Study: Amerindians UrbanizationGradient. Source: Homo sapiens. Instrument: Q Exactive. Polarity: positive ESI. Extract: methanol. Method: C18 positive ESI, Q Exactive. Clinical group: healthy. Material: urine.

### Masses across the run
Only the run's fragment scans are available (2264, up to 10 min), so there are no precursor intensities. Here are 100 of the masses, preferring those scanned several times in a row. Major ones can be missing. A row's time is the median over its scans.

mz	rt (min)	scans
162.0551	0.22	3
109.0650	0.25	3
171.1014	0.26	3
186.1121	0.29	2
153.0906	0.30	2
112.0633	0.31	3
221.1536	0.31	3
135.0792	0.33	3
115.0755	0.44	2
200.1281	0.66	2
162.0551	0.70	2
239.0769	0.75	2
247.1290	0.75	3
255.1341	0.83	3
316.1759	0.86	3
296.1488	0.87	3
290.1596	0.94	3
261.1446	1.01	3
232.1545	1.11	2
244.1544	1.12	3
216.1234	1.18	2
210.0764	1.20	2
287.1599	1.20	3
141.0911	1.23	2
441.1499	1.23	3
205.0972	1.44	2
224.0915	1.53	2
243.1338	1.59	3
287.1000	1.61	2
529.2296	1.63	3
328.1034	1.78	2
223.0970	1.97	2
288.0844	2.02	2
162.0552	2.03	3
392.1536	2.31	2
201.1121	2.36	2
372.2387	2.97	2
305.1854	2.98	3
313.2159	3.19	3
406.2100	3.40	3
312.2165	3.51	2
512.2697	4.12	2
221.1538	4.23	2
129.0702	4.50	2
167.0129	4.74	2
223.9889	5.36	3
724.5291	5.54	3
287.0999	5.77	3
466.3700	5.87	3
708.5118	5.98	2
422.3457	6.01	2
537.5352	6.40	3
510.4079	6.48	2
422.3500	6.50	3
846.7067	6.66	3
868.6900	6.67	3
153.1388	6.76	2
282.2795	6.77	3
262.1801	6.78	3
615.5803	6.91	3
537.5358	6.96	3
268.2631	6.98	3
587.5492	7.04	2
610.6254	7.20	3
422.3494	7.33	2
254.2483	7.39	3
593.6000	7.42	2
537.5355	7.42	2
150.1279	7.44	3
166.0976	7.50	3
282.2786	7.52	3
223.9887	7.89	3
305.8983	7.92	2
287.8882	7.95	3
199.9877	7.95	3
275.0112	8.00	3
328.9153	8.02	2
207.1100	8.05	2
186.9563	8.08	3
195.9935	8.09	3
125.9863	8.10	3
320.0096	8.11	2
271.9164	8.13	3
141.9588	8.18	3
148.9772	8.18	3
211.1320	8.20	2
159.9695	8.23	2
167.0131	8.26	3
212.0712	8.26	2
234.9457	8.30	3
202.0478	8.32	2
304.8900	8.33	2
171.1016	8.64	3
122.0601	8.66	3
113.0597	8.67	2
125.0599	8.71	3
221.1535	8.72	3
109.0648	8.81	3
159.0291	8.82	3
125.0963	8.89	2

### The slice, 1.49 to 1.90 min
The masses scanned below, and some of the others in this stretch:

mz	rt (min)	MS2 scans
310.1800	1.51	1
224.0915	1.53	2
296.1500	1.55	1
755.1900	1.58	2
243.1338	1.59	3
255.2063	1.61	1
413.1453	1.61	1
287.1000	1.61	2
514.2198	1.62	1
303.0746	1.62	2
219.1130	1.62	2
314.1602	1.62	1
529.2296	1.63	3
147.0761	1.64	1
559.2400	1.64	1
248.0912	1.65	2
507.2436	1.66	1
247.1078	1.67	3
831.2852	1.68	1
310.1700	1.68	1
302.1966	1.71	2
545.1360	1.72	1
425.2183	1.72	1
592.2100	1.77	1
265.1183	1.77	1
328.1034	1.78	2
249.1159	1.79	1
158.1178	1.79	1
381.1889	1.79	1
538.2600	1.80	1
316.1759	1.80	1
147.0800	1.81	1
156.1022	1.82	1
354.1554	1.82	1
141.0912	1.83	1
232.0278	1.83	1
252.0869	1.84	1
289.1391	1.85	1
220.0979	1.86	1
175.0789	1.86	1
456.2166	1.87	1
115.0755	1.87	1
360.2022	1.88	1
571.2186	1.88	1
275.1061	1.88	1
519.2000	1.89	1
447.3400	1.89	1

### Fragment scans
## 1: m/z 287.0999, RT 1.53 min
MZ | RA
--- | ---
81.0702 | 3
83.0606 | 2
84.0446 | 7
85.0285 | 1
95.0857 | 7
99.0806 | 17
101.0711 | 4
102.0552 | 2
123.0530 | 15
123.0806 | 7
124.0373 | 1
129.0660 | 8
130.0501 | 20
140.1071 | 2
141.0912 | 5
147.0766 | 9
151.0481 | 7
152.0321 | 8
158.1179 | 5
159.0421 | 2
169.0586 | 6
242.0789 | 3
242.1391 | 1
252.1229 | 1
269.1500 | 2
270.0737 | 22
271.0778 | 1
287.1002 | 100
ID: Tentatively Phenylacetylglutamine, NC(=O)CCC(NC(=O)Cc1ccccc1)C(=O)O (C13H16N2O4, [M+Na]+).
Peak assignments:
  287.1002 C13H16N2NaO4+ (precursor)
  270.0737 C13H13NNaO4+ loss of NH3
  242.0789 C12H13NNaO3+ loss of CH3NO
  169.0586 C5H10N2NaO3+
  159.0421 C8H8NaO2+
  152.0321 C5H7NNaO3+
  151.0481 C5H8N2NaO2+
  147.0766 C5H11N2O3+
  141.0912 C8H13O2+
  140.1071 C8H14NO+
  130.0501 C5H8NO3+
  129.0660 C5H9N2O2+
  124.0373 C4H7NNaO2+
  123.0806 C8H11O+
  123.0530 C4H8N2NaO+
  102.0552 C4H8NO2+
  101.0711 C4H9N2O+
  99.0806 C6H11O+
  95.0857 C7H11+
  85.0285 C4H5O2+
  84.0446 C4H6NO+
  83.0606 C4H7N2+
  81.0702 C6H9+
Structure candidates for C13H16N2O4 [M+Na]+, most likely first:
  Phenylacetylglutamine, NC(=O)CCC(NC(=O)Cc1ccccc1)C(=O)O, p=65%
  something else, p=35%

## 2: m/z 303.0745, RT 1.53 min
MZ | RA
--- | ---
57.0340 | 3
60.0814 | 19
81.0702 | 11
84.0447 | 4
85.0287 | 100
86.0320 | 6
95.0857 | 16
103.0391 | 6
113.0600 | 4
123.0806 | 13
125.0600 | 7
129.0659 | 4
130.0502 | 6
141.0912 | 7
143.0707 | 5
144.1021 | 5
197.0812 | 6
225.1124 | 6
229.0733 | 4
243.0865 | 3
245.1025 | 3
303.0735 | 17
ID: Appears at about the same time as scan 1, and together they fit one molecule, C13H16N2O4, as [M+Na]+ there and [M+K]+ here. [M+K]+ of C13H16N2O4, probably Phenylacetylglutamine, NC(=O)CCC(NC(=O)Cc1ccccc1)C(=O)O. Another ion of the same compound would help confirm this.
Peak assignments:
  303.0735 C13H16KN2O4+ (precursor)
  197.0812 C10H13O4+
  144.1021 C7H14NO2+
  143.0707 C7H11O3+
  141.0912 C8H13O2+
  130.0502 C5H8NO3+ (piece *C(CCC(N)=O)C(=O)O)
  125.0600 C7H9O2+
  123.0806 C8H11O+
  103.0391 C4H7O3+
  95.0857 C7H11+
  85.0287 C4H5O2+
  81.0702 C6H9+
  60.0814 C3H10N+

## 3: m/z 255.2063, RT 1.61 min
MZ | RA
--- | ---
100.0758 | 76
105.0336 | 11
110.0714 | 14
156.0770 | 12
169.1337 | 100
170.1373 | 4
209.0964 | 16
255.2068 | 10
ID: Ranked ion formulas (unconfirmed): C14H27N2O2+, score 0.35.

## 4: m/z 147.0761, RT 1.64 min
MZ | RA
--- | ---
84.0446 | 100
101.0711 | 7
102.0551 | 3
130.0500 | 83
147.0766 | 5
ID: Composition C5H11N2O3+; not identified further. Possibly formed in the source.
Peak assignments:
  147.0766 C5H11N2O3+ (precursor)
  130.0500 C5H8NO3+ loss of NH3
  101.0711 C4H9N2O+ loss of CH2O2
  84.0446 C4H6NO+ loss of CH5NO2

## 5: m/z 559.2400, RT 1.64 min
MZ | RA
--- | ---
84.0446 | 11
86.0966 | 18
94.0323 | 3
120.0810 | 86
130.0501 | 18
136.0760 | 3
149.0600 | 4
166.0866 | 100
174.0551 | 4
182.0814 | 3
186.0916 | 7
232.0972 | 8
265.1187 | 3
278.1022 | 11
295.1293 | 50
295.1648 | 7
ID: Small ions: 130.0501 C5H8NO3+, 120.0810 C8H10N+, 86.0966 C5H12N+, 84.0446 C4H6NO+. Often a marker: 120.0810 (phenylalanine immonium), 86.0966 (leucine or isoleucine immonium); isomers are possible.

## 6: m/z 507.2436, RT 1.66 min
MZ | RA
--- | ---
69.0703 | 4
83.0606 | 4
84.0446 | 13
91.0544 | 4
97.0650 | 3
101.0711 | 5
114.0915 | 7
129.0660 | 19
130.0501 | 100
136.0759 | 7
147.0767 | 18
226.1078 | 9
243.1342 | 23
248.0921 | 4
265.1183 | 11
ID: Best ion formula, uncertain: C22H36N4NaO8+. Another ion of the same compound would help confirm this.
Peak assignments:
  265.1183 C13H17N2O4+
  243.1342 C11H19N2O4+
  226.1078 C11H16NO4+
  147.0767 C5H11N2O3+
  136.0759 C8H10NO+
  130.0501 C5H8NO3+
  129.0660 C5H9N2O2+
  114.0915 C6H12NO+
  101.0711 C4H9N2O+
  84.0446 C4H6NO+
  69.0703 C5H9+

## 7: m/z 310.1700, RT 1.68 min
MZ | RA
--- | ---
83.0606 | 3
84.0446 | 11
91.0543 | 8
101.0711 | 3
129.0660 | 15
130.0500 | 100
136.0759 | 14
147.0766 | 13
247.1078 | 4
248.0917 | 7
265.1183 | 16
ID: Small ions: 91.0543 C7H7+, 84.0446 C4H6NO+.

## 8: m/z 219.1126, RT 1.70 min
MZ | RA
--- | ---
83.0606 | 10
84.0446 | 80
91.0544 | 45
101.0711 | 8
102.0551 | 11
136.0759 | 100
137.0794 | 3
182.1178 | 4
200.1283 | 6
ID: C12H15N2O2+; most likely C12H14N2O2 as [M+H]+. No structure assigned.
Peak assignments:
  136.0759 C8H10NO+ loss of C4H5NO
  102.0551 C4H8NO2+
  101.0711 C4H9N2O+
  91.0544 C7H7+
  84.0446 C4H6NO+
  83.0606 C4H7N2+

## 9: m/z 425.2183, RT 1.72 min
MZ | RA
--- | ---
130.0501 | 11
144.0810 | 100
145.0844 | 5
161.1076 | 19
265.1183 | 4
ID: Ranked ion formulas (unconfirmed): C23H29N4O4+, score 0.57. Top candidate: [M+H]+ of C23H28N4O4. Assuming C23H29N4O4+: assigned ions: 161.1076 C10H13N2+, 144.0810 C10H10N+, 130.0501 C5H8NO3+.

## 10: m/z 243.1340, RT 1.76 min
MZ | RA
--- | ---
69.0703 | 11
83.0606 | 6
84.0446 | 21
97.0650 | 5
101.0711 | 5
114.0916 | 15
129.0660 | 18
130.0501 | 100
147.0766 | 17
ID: C11H19N2O4+; most likely C11H18N2O4 as [M+H]+. No structure assigned.
Peak assignments:
  147.0766 C5H11N2O3+ loss of C6H8O
  130.0501 C5H8NO3+
  129.0660 C5H9N2O2+
  114.0916 C6H12NO+
  101.0711 C4H9N2O+
  97.0650 C6H9O+
  84.0446 C4H6NO+
  83.0606 C4H7N2+
  69.0703 C5H9+

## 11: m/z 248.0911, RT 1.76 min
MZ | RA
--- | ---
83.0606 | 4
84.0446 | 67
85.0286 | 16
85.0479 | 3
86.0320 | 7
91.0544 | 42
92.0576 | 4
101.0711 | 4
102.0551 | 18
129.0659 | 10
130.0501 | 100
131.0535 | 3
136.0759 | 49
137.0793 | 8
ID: [M+H-H2O]+ of C13H15NO5; a weak lead is N-Phenylacetylglutamic acid, O=C(O)CCC(NC(=O)Cc1ccccc1)C(=O)O or something close to it.
Peak assignments:
  136.0759 C8H10NO+
  130.0501 C5H8NO3+
  102.0551 C4H8NO2+
  91.0544 C7H7+
  85.0286 C4H5O2+
  84.0446 C4H6NO+
Structure candidates for C13H15NO5 [M+H-H2O]+, most likely first:
  N-Phenylacetylglutamic acid, O=C(O)CCC(NC(=O)Cc1ccccc1)C(=O)O, p=45%
  something else, p=55%

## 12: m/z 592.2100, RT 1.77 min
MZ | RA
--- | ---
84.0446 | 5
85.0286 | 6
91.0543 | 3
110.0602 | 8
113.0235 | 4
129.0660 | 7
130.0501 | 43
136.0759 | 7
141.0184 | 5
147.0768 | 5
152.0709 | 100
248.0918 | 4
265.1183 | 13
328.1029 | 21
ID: Small ions: 152.0709 C8H10NO2+, 147.0768 C5H11N2O3+, 136.0759 C8H10NO+, 130.0501 C5H8NO3+, 129.0660 C5H9N2O2+, 85.0286 C4H5O2+, 84.0446 C4H6NO+. Ranked ion formulas (unconfirmed): C22H34N5O14+, score 0.29.

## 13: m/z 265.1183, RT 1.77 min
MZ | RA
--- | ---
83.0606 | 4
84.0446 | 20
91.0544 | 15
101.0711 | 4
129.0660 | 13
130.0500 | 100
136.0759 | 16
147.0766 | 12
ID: [M+H]+ of Phenylacetylglutamine (C13H16N2O4); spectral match. NC(=O)CCC(NC(=O)Cc1ccccc1)C(=O)O.
Peak assignments:
  147.0766 C5H11N2O3+ (piece *NC(CCC(N)=O)C(=O)O)
  136.0759 C8H10NO+ (piece *NC(=O)Cc1ccccc1)
  130.0500 C5H8NO3+ (piece *C(CCC(N)=O)C(=O)O)
  129.0660 C5H9N2O2+
  101.0711 C4H9N2O+
  91.0544 C7H7+ benzyl/tropylium
  84.0446 C4H6NO+
  83.0606 C4H7N2+

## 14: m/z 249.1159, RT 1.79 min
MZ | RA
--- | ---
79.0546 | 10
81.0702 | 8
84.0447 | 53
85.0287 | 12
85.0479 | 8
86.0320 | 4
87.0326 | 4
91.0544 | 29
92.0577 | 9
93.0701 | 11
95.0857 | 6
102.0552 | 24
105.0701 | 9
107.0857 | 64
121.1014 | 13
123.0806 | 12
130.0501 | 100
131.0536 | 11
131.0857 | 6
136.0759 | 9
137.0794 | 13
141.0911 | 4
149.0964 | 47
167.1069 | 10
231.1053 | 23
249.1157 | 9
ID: Precursor loses H2O to 231.1053. Small ions: 131.0857 C10H11+, 121.1014 C9H13+, 107.0857 C8H11+, 105.0701 C8H9+, 95.0857 C7H11+, 93.0701 C7H9+, 91.0544 C7H7+, 85.0287 C4H5O2+, 81.0702 C6H9+, 79.0546 C6H7+. Often a marker: 91.0544 (benzyl or tropylium); isomers are possible.

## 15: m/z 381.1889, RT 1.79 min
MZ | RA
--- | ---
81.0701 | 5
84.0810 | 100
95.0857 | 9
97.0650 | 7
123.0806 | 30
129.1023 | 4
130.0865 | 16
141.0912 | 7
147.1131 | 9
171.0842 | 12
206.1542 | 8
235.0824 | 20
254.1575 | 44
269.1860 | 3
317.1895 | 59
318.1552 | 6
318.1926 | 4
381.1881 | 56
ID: Small ions: 147.1131 C6H15N2O2+, 95.0857 C7H11+, 84.0810 C5H10N+. Often a marker: 84.0810 (lysine or pipecolate immonium); isomers are possible.

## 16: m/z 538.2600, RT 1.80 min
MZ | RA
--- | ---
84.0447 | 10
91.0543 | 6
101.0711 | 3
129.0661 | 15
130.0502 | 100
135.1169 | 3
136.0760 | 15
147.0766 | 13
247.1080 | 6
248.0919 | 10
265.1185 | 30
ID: Small ions: 147.0766 C5H11N2O3+, 136.0760 C8H10NO+, 130.0502 C5H8NO3+, 129.0661 C5H9N2O2+, 91.0543 C7H7+, 84.0447 C4H6NO+.

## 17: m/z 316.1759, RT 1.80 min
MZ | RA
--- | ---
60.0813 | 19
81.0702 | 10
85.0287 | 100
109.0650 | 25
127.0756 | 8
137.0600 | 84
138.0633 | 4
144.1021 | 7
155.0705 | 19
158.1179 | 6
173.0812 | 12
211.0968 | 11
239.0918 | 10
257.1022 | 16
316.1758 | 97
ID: acylcarnitine; CAR 8:2;O2; C15H25NO6; [M+H]+. The places of the oxygens and of any double bond are not determined.
Peak assignments:
  316.1758 C15H26NO6+ (precursor)
  257.1022 C12H17O6+ loss of C3H9N
  239.0918 C12H15O5+
  211.0968 C11H15O4+
  173.0812 C8H13O4+
  158.1179 C8H16NO2+
  155.0705 C8H11O3+
  144.1021 C7H14NO2+
  137.0600 C8H9O2+
  127.0756 C7H11O2+
  109.0650 C7H9O+
  85.0287 C4H5O2+
  81.0702 C6H9+
  60.0813 C3H10N+

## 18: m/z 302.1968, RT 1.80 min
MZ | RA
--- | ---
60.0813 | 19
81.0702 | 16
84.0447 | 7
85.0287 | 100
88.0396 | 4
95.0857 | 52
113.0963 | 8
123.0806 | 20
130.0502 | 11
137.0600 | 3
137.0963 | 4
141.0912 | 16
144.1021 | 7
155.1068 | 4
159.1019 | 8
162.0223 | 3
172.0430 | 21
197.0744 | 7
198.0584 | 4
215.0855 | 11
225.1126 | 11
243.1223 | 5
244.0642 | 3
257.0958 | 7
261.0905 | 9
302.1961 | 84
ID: acylcarnitine; CAR 8:1;O; C15H27NO5; [M+H]+. Only the carbons, unsaturation and extra oxygens of the chain are known.
Peak assignments:
  302.1961 C15H28NO5+ (precursor)
  243.1223 C12H19O5+ loss of C3H9N
  225.1126 C12H17O4+
  159.1019 C8H15O3+
  155.1068 C9H15O2+
  144.1021 C7H14NO2+
  141.0912 C8H13O2+
  130.0502 C5H8NO3+
  123.0806 C8H11O+
  113.0963 C7H13O+
  95.0857 C7H11+
  85.0287 C4H5O2+
  84.0447 C4H6NO+
  81.0702 C6H9+
  60.0813 C3H10N+

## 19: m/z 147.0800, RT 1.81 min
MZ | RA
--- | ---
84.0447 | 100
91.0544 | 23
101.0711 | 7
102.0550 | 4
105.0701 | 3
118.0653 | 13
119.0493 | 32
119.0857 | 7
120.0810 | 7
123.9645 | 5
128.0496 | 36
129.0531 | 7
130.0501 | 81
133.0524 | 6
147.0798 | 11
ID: Composition C10H11O+; not identified further. A better scan would help confirm this.

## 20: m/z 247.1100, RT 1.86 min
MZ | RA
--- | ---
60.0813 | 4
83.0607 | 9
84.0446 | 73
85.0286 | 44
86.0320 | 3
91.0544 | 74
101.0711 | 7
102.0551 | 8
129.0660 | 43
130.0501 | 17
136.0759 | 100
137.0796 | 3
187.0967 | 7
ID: C13H15N2O3+; most likely C13H14N2O3 as [M+H]+. No structure assigned.
Peak assignments:
  136.0759 C8H10NO+
  130.0501 C5H8NO3+
  129.0660 C5H9N2O2+
  102.0551 C4H8NO2+
  101.0711 C4H9N2O+
  91.0544 C7H7+
  85.0286 C4H5O2+
  84.0446 C4H6NO+
  83.0607 C4H7N2+
Structure candidates, most likely first:
  Phenylacetylglutamine, NC(=O)CCC(NC(=O)Cc1ccccc1)C(=O)O as [M+H-H2O]+, p=8%
  Antineoplaston A10, O=C1CCC(NC(=O)Cc2ccccc2)C(=O)N1 as [M+H]+, p=5%
  something else, p=87%

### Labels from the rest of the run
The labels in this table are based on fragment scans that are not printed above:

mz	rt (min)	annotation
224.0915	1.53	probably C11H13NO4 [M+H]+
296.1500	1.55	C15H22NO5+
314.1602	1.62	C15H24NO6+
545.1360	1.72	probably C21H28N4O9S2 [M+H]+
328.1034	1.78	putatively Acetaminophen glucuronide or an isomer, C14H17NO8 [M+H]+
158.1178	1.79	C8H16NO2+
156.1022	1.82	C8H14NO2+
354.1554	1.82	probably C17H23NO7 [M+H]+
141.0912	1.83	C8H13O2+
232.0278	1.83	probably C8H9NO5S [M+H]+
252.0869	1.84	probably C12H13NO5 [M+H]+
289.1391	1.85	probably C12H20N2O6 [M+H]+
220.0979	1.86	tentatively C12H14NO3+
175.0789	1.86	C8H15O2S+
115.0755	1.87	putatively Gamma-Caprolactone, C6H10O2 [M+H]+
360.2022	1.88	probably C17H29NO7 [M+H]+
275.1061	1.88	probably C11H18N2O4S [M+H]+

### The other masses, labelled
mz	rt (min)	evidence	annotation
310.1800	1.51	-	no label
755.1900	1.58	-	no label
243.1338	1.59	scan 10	probably C11H18N2O4 [M+H]+
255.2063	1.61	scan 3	no label
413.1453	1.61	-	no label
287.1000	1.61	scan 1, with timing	probably [M+Na]+ of the molecule that gives 303.0746 (likely Phenylacetylglutamine)
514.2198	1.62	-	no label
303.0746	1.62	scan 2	likely Phenylacetylglutamine, C13H16N2O4 [M+K]+
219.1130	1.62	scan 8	probably C12H14N2O2 [M+H]+
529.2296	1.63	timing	probably [2M+H]+ of the molecule that gives 303.0746 (likely Phenylacetylglutamine)
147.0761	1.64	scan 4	C5H11N2O3+
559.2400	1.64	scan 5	no label
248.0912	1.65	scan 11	tentatively N-Phenylacetylglutamic acid or an isomer, C13H15NO5 [M+H-H2O]+
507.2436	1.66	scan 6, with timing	probably [2M+Na]+ of the molecule that gives 243.1338 (C11H18N2O4)
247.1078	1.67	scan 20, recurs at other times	probably C13H14N2O3 [M+H]+ (perhaps background, or a peak's tail)
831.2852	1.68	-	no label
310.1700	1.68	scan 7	no label
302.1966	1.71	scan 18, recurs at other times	CAR 8:1;O, C15H27NO5 [M+H]+ (perhaps background, or a peak's tail)
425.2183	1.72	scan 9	no label
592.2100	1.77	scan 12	no label
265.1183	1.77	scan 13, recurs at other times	putatively Phenylacetylglutamine, C13H16N2O4 [M+H]+ (perhaps background, or a peak's tail)
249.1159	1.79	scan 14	no label
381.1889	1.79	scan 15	no label
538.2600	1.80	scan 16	no label
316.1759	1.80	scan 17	CAR 8:2;O2, C15H25NO6 [M+H]+
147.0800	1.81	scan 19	probably C10H11O+
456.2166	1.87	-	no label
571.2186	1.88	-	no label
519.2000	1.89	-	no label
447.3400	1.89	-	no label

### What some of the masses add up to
- At 1.59 min, 2 masses probably come from one molecule, C11H18N2O4: 243.1338 [M+H]+ and 507.2436 [2M+Na]+.
- At 1.62 min, 3 masses probably come from one molecule, likely Phenylacetylglutamine (C13H16N2O4): 303.0746 [M+K]+, 287.1000 [M+Na]+ and 529.2296 [2M+H]+.